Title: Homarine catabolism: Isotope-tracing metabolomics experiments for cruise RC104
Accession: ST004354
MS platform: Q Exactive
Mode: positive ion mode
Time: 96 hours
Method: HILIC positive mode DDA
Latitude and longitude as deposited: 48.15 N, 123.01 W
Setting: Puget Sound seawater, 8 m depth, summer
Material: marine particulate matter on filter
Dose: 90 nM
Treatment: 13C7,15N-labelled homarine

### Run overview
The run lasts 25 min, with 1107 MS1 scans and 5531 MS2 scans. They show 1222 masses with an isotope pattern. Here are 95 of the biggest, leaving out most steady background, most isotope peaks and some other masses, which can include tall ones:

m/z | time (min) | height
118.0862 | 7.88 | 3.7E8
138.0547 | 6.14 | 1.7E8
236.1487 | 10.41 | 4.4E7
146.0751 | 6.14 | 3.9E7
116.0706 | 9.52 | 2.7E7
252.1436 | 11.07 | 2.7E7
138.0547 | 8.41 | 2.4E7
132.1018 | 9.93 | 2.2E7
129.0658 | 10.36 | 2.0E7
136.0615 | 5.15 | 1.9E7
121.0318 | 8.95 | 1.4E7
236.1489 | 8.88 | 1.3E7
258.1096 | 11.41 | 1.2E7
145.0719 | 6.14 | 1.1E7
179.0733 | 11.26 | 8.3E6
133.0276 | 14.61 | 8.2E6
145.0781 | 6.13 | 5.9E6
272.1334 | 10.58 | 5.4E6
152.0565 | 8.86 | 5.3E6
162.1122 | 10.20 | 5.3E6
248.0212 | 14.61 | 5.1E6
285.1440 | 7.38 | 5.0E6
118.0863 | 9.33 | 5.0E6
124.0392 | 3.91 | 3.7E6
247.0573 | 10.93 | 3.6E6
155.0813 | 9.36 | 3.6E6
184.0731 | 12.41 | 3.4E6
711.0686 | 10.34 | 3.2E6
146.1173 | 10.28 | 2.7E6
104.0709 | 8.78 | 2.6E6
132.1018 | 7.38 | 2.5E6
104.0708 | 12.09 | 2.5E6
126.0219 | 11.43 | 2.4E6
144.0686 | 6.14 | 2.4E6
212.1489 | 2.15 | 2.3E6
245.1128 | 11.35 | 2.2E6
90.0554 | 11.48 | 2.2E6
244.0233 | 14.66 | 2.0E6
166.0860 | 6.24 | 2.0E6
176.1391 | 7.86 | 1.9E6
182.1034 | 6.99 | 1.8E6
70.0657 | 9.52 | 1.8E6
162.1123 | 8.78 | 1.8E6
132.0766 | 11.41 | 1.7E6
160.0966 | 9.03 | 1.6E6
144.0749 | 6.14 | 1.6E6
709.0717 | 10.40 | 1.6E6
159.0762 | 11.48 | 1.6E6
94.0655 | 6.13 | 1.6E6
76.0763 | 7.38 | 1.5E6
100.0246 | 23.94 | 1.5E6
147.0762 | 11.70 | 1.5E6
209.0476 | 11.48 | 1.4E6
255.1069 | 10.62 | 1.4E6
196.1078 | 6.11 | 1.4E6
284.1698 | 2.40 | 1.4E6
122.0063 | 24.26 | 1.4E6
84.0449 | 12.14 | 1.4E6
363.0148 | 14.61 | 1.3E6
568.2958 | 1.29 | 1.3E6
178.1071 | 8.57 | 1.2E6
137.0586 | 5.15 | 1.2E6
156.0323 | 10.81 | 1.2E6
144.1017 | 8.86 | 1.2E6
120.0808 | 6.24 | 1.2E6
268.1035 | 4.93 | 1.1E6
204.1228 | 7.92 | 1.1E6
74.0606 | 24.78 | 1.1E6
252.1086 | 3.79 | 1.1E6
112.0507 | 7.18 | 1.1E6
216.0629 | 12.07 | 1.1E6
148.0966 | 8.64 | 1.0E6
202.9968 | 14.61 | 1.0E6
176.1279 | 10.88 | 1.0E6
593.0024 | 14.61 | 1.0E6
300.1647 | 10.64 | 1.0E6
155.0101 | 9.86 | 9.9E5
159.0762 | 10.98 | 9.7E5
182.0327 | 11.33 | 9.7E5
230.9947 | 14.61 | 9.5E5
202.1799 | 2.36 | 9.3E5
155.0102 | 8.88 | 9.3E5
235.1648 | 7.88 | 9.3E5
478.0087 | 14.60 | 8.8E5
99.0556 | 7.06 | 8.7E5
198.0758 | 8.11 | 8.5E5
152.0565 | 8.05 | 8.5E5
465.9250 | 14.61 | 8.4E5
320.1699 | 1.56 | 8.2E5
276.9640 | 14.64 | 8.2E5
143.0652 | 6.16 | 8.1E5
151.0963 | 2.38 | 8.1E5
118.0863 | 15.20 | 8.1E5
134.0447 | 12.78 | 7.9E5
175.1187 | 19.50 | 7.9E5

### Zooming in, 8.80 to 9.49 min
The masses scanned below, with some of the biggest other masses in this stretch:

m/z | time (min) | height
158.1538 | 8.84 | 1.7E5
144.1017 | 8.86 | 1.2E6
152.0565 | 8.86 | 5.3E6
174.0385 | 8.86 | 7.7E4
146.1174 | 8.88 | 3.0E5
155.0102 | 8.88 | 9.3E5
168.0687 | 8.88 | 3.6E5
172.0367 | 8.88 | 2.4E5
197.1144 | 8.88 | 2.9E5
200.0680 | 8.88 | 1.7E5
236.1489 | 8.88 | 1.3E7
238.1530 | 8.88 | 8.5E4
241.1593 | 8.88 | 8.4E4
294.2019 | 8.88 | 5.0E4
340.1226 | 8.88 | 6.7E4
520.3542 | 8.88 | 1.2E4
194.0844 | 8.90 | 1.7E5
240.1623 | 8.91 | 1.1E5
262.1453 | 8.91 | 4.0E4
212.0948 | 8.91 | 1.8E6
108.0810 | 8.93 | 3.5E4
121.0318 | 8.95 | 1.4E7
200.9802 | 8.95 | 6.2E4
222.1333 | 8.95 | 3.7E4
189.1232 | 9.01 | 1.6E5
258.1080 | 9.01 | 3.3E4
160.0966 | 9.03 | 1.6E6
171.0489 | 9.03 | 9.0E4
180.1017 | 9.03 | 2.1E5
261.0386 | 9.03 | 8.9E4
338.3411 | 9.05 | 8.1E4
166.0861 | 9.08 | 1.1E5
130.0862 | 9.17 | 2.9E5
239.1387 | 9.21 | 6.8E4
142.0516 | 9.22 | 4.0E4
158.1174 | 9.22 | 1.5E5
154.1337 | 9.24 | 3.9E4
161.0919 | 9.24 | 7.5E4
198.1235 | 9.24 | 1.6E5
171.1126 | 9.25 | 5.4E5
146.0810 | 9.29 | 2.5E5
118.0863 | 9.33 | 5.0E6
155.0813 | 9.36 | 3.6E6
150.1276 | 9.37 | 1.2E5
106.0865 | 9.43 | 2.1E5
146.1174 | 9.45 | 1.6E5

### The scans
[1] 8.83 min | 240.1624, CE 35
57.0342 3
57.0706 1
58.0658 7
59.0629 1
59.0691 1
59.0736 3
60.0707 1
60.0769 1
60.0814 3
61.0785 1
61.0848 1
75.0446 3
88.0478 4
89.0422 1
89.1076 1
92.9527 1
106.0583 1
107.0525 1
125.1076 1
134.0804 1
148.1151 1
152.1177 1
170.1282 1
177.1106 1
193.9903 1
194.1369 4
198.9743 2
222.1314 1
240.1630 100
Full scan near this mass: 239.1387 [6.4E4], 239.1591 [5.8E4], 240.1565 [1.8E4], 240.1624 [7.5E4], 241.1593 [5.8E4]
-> No confident formula. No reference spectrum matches.

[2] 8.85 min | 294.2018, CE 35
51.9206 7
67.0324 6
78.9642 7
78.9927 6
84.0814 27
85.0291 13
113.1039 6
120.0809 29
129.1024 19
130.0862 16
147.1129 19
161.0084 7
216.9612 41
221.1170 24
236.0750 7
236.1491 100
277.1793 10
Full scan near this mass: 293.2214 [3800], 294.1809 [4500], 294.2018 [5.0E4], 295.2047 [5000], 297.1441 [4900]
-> Low-mass fragments fit 147.1129 C6H15N2O2+, 130.0862 C6H12NO2+, 129.1024 C6H13N2O+, 120.0809 C8H10N+, 84.0814 C5H10N+. No confident formula. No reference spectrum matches.

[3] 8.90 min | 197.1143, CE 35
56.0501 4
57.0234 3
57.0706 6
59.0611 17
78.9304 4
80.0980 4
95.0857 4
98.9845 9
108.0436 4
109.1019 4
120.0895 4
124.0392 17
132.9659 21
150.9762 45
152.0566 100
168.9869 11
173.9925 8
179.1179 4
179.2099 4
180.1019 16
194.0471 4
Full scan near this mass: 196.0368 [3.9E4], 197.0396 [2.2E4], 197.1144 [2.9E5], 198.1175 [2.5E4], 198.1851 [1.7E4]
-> Neutral losses: C2H7N to 152.0566. Low-mass fragments fit 124.0392 C6H6NO2+. No confident formula. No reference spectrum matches.

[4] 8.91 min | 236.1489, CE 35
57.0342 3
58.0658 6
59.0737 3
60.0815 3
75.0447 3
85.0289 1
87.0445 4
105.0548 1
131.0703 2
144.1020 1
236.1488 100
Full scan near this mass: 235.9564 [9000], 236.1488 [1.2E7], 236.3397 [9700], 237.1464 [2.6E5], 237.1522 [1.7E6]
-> Likely C[N+](C)(C)C(CCOCC(O)CO)C(=O)[O-] (C10H21NO5, [M+H]+). Likely class: Carboxylic acids and derivatives.
Annotated peaks:
- 57.0342 C3H5O+ (loss of C7H17NO4)
- 58.0658 C3H8N+ (loss of C7H14O5)
- 60.0815 C3H10N+ protonated trimethylamine
- 75.0447 C3H7O2+ (loss of C7H15NO3)
- 85.0289 C4H5O2+
- 87.0445 C4H7O2+ (loss of C6H15NO3)
- 105.0548 C4H9O3+ from *COCC(O)CO
- 131.0703 C6H11O3+ (loss of C4H11NO2)
- 144.1020 C7H14NO2+ from *CCC(C(=O)[O-])[N+](C)(C)C
- 236.1488 C10H22NO5+ precursor
Candidates for C10H21NO5 [M+H]+, with the chance of each:
- 0.76 C[N+](C)(C)C(CCOCC(O)CO)C(=O)[O-]
- 0.24 something else

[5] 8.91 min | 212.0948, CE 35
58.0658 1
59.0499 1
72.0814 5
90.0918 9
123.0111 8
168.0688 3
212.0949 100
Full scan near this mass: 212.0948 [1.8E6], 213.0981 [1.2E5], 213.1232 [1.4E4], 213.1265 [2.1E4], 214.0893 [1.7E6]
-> The ion is C7H18NO4S+.
Annotated peaks:
- 58.0658 C3H8N+ (loss of C4H10O4S)
- 59.0499 C3H7O+ (loss of C4H11NO3S)
- 72.0814 C4H10N+ (loss of C3H8O4S)
- 90.0918 C4H12NO+ (loss of C3H6O3S)
- 123.0111 C3H7O3S+ (loss of C4H11NO)
- 168.0688 C5H14NO3S+ (loss of C2H4O)
- 212.0949 C7H18NO4S+ precursor

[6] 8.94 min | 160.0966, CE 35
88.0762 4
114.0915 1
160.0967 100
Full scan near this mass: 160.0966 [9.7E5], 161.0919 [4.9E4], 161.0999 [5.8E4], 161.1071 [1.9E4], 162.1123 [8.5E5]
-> Ion C7H14NO3+, likely [M+H]+ of C7H13NO3; structure open. This scan alone may not settle the call.
Annotated peaks:
- 88.0762 C4H10NO+ (loss of C3H4O2)
- 114.0915 C6H12NO+ (loss of CH2O2)
- 160.0967 C7H14NO3+ precursor
Candidates, with the chance of each:
- 0.32 Betonicine, C[N+]1(C)CC(O)CC1C(=O)[O-] as [M+H]+
- 0.06 4-hydroxy-1,1-dimethyl-3-pyrrolidin-1-iumcarboxylic acid, C[N+]1(C)CC(O)C(C(=O)O)C1 as [M]+
- 0.05 2-hydroxy-1-morpholin-4-ylpropan-1-one, CC(O)C(=O)N1CCOCC1 as [M+H]+
- 0.57 something else

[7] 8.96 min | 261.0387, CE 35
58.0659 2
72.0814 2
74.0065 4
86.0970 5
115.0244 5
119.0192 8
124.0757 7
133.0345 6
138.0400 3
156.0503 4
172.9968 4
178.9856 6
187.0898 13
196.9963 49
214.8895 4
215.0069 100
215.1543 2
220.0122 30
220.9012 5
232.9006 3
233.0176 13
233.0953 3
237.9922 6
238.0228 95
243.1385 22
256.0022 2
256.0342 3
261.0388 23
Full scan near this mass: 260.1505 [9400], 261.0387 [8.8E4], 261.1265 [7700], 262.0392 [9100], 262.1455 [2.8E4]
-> No confident formula. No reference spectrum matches.

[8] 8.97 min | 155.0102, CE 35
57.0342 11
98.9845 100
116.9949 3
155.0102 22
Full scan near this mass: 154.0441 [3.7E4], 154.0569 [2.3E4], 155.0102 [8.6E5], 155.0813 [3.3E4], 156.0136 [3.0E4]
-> The ion is C3H8O5P+.
Annotated peaks:
- 57.0342 C3H5O+ (loss of H3PO4)
- 98.9845 H4O4P+ (loss of C3H4O)
- 155.0102 C3H8O5P+ precursor

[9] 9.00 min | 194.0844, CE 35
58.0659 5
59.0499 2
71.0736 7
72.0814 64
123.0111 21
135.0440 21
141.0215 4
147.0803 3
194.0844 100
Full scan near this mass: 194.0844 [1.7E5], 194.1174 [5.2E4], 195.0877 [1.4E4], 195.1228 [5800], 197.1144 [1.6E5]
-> Best ion formula, uncertain: C7H16NO3S+.
Annotated peaks:
- 58.0659 C3H8N+ (loss of C4H8O3S)
- 72.0814 C4H10N+ (loss of C3H6O3S)
- 123.0111 C3H7O3S+ (loss of C4H9N)
- 194.0844 C7H16NO3S+ precursor

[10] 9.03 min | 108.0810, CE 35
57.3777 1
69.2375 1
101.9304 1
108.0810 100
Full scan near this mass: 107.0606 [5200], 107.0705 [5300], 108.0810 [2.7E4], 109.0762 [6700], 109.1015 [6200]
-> Best ion formula, uncertain: C7H10N+. This scan alone may not settle the call.

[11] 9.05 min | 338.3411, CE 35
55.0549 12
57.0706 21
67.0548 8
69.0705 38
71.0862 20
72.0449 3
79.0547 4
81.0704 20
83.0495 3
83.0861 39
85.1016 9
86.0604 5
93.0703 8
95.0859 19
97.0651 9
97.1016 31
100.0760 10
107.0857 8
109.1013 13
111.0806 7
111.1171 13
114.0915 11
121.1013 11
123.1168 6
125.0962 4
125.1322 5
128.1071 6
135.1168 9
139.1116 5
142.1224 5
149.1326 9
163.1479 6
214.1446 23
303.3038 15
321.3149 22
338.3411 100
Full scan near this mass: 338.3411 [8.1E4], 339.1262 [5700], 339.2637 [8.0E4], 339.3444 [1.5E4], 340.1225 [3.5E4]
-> Probably FA 22:1 amide, C22H43NO, as [M+H]+.
Annotated peaks:
- 55.0549 C4H7+
- 57.0706 C4H9+
- 67.0548 C5H7+
- 69.0705 C5H9+
- 71.0862 C5H11+
- 72.0449 C3H6NO+
- 79.0547 C6H7+
- 81.0704 C6H9+
- 83.0495 C5H7O+
- 83.0861 C6H11+
- 85.1016 C6H13+
- 86.0604 C4H8NO+
- 93.0703 C7H9+
- 95.0859 C7H11+
- 97.0651 C6H9O+
- 97.1016 C7H13+
- 100.0760 C5H10NO+
- 107.0857 C8H11+
- 109.1013 C8H13+
- 111.0806 C7H11O+
- 111.1171 C8H15+
- 114.0915 C6H12NO+
- 121.1013 C9H13+
- 123.1168 C9H15+
- 125.0962 C8H13O+
- 125.1322 C9H17+
- 128.1071 C7H14NO+
- 135.1168 C10H15+
- 139.1116 C9H15O+ (loss of C13H29N)
- 142.1224 C8H16NO+ (loss of C14H28)
- 149.1326 C11H17+
- 163.1479 C12H19+
- 321.3149 C22H41O+ (loss of NH3)
- 338.3411 C22H44NO+ precursor

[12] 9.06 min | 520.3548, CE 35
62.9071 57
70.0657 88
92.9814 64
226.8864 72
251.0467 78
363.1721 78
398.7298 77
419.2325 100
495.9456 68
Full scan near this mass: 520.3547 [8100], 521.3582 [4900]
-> Best ion formula, uncertain: C30H51NO4P+. This scan alone may not settle the call.

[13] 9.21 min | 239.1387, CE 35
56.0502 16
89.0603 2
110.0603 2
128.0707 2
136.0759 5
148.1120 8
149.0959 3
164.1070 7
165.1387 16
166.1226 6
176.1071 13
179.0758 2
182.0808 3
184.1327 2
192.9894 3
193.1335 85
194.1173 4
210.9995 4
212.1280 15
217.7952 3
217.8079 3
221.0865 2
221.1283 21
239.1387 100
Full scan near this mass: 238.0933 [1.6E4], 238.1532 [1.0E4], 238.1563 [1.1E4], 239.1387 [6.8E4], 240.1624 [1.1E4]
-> The ion is C12H19N2O3+. Likely class: Carboxylic acids and derivatives.
Annotated peaks:
- 56.0502 C3H6N+ (loss of C9H13NO3)
- 136.0759 C8H10NO+ (loss of C4H9NO2)
- 148.1120 C10H14N+ (loss of C2H5NO3)
- 149.0959 C10H13O+ (loss of C2H6N2O2)
- 164.1070 C10H14NO+ (loss of C2H5NO2)
- 165.1387 C10H17N2+ (loss of C2H2O3)
- 166.1226 C10H16NO+ (loss of C2H3NO2)
- 176.1071 C11H14NO+ (loss of CH5NO2)
- 193.1335 C11H17N2O+ (loss of CH2O2)
- 194.1173 C11H16NO2+ (loss of CH3NO)
- 212.1280 C11H18NO3+ (loss of HCN)
- 221.1283 C12H17N2O2+ (loss of H2O)
- 239.1387 C12H19N2O3+ precursor
Candidates for C12H18N2O3 [M+H]+, with the chance of each:
- 0.04 O=C(O)C1C2CNCC(C2)C2CCCC(=O)N21
- 0.04 2-amino-6-(2-formyl-5-methylpyrrol-1-yl)hexanoic acid, Cc1ccc(C=O)n1CCCCC(N)C(=O)O (in silico)
- 0.03 O=C(O)C1CC2(CN1)CC1(CCCC1)NC2=O
- 0.89 something else

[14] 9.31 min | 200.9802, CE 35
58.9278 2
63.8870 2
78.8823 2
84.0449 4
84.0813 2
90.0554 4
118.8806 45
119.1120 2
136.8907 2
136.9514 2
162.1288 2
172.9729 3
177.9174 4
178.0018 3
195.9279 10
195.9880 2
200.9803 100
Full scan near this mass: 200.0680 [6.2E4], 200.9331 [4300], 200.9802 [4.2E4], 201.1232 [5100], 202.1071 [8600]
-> No confident formula. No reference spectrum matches.

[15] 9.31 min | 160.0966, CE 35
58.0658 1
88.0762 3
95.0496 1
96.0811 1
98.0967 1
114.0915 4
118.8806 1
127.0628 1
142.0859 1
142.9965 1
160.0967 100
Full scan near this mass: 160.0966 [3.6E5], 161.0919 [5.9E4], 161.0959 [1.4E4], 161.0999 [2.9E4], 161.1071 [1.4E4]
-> Ion C7H14NO3+, likely [M+H]+ of C7H13NO3; structure open. Likely class: Carboxylic acids and derivatives.
Annotated peaks:
- 58.0658 C3H8N+ (loss of C4H6O3)
- 88.0762 C4H10NO+ (loss of C3H4O2)
- 95.0496 C6H7O+
- 96.0811 C6H10N+ (loss of CH2O2 + H2O)
- 98.0967 C6H12N+ (loss of CH2O3)
- 114.0915 C6H12NO+ (loss of CH2O2)
- 142.0859 C7H12NO2+ (loss of H2O)
- 160.0967 C7H14NO3+ precursor
Candidates for C7H13NO3 [M+H]+, with the chance of each:
- 0.34 Betonicine, C[N+]1(C)CC(O)CC1C(=O)[O-]
- 0.06 4-hydroxy-1-methylpiperidine-2-carboxylic acid, CN1CCC(O)CC1C(=O)O
- 0.04 1-ethyl-4-hydroxypyrrolidine-2-carboxylic acid, CCN1CC(O)CC1C(=O)O
- 0.56 something else

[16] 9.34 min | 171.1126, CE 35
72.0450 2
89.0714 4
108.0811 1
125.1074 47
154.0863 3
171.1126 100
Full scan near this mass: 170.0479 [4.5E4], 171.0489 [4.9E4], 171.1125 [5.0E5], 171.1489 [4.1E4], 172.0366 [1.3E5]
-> Ion C8H15N2O2+, likely [M+H]+ of C8H14N2O2; structure open. Likely class: Carboxylic acids and derivatives.
Annotated peaks:
- 72.0450 C3H6NO+ (loss of C5H9NO)
- 89.0714 C3H9N2O+ (loss of C5H6O)
- 125.1074 C7H13N2+ (loss of CH2O2)
- 154.0863 C8H12NO2+ (loss of NH3)
- 171.1126 C8H15N2O2+ precursor

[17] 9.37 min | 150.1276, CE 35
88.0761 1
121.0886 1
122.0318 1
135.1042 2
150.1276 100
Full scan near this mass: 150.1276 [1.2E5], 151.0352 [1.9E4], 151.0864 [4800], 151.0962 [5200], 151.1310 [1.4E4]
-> The ion is C10H16N+.
Annotated peaks:
- 121.0886 C8H11N+•
- 135.1042 C9H13N+•
- 150.1276 C10H16N+ precursor

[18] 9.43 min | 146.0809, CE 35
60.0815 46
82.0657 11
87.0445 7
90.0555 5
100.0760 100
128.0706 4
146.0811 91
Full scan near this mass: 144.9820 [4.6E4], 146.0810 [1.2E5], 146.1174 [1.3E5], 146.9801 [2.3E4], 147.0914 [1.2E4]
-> Ion C6H12NO3+, likely [M+H]+ of C6H11NO3; structure open. Likely class: Carboxylic acids and derivatives.
Annotated peaks:
- 60.0815 C3H10N+ (loss of C3H2O3)
- 82.0657 C5H8N+ (loss of CH2O2 + H2O)
- 87.0445 C4H7O2+ (loss of C2H5NO)
- 90.0555 C3H8NO2+ (loss of C3H4O)
- 100.0760 C5H10NO+ (loss of CH2O2)
- 146.0811 C6H12NO3+ precursor
Candidates for C6H11NO3 [M+H]+, with the chance of each:
- 0.30 CN1CC(O)CC1C(=O)O
- 0.09 O=C(O)C1CCC(O)CN1
- 0.61 something else

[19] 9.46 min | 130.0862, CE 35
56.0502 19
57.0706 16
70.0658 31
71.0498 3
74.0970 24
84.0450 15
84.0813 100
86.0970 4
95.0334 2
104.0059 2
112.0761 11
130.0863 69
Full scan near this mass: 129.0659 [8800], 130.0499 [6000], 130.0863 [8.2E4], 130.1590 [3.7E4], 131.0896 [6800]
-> Ion C6H12NO2+, likely [M+H]+ of C6H11NO2; structure open. Likely class: Carboxylic acids and derivatives.
Annotated peaks:
- 56.0502 C3H6N+ (loss of C3H6O2)
- 57.0706 C4H9+ (loss of C2H3NO2)
- 70.0658 C4H8N+ (loss of C2H4O2)
- 74.0970 C4H12N+ (loss of C2O2)
- 84.0450 C4H6NO+ (loss of C2H6O)
- 84.0813 C5H10N+ (loss of CH2O2)
- 112.0761 C6H10NO+ (loss of H2O)
- 130.0863 C6H12NO2+ precursor

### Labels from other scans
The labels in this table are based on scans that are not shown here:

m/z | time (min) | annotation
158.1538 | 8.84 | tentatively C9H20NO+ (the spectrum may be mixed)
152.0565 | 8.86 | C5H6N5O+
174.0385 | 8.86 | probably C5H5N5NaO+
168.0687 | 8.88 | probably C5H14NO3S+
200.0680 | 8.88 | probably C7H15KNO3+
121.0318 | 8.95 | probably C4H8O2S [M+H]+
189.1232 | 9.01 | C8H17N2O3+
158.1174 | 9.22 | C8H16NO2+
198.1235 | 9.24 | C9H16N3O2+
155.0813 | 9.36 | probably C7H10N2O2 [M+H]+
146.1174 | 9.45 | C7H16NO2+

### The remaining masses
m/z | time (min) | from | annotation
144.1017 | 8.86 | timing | probably an in-source fragment of the molecule that gives 236.1489 (likely C[N+](C)(C)C(CCOCC(O)CO)C(=O)[O-])
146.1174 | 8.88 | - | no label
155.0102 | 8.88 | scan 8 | C3H8O5P+
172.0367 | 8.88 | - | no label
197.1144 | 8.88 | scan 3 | no label
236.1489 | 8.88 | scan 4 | likely C[N+](C)(C)C(CCOCC(O)CO)C(=O)[O-], C10H21NO5 [M+H]+
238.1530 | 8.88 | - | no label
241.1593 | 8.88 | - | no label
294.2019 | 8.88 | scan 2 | no label
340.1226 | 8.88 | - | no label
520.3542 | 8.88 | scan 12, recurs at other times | tentatively C30H51NO4P+ (perhaps background, or a peak's tail)
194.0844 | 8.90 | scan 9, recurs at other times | tentatively C7H16NO3S+ (perhaps background, or a peak's tail)
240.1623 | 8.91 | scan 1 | no label
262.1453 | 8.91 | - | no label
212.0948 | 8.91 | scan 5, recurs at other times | C7H18NO4S+ (perhaps background, or a peak's tail)
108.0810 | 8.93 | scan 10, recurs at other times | tentatively C7H10N+ (perhaps background, or a peak's tail)
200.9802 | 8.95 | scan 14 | no label
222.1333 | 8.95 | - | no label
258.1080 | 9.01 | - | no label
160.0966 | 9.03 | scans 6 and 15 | probably C7H13NO3 [M+H]+
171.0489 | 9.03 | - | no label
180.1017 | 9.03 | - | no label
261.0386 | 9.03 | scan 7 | no label
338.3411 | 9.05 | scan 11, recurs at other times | likely FA 22:1 amide, C22H43NO [M+H]+, usually a lab contaminant (perhaps background, or a peak's tail)
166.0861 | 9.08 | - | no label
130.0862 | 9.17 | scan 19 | probably C6H11NO2 [M+H]+
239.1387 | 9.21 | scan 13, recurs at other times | C12H19N2O3+ (perhaps background, or a peak's tail)
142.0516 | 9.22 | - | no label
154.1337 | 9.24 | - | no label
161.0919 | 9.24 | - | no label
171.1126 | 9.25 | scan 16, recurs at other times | probably C8H14N2O2 [M+H]+ (perhaps background, or a peak's tail)
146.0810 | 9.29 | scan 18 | probably C6H11NO3 [M+H]+
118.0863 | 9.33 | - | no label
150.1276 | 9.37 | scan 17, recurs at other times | C10H16N+ (perhaps background, or a peak's tail)
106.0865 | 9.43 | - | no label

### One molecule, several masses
- At 8.88 min, 2 masses probably come from one molecule, likely C[N+](C)(C)C(CCOCC(O)CO)C(=O)[O-] (C10H21NO5): 236.1489 [M+H]+ and 144.1017 fragment.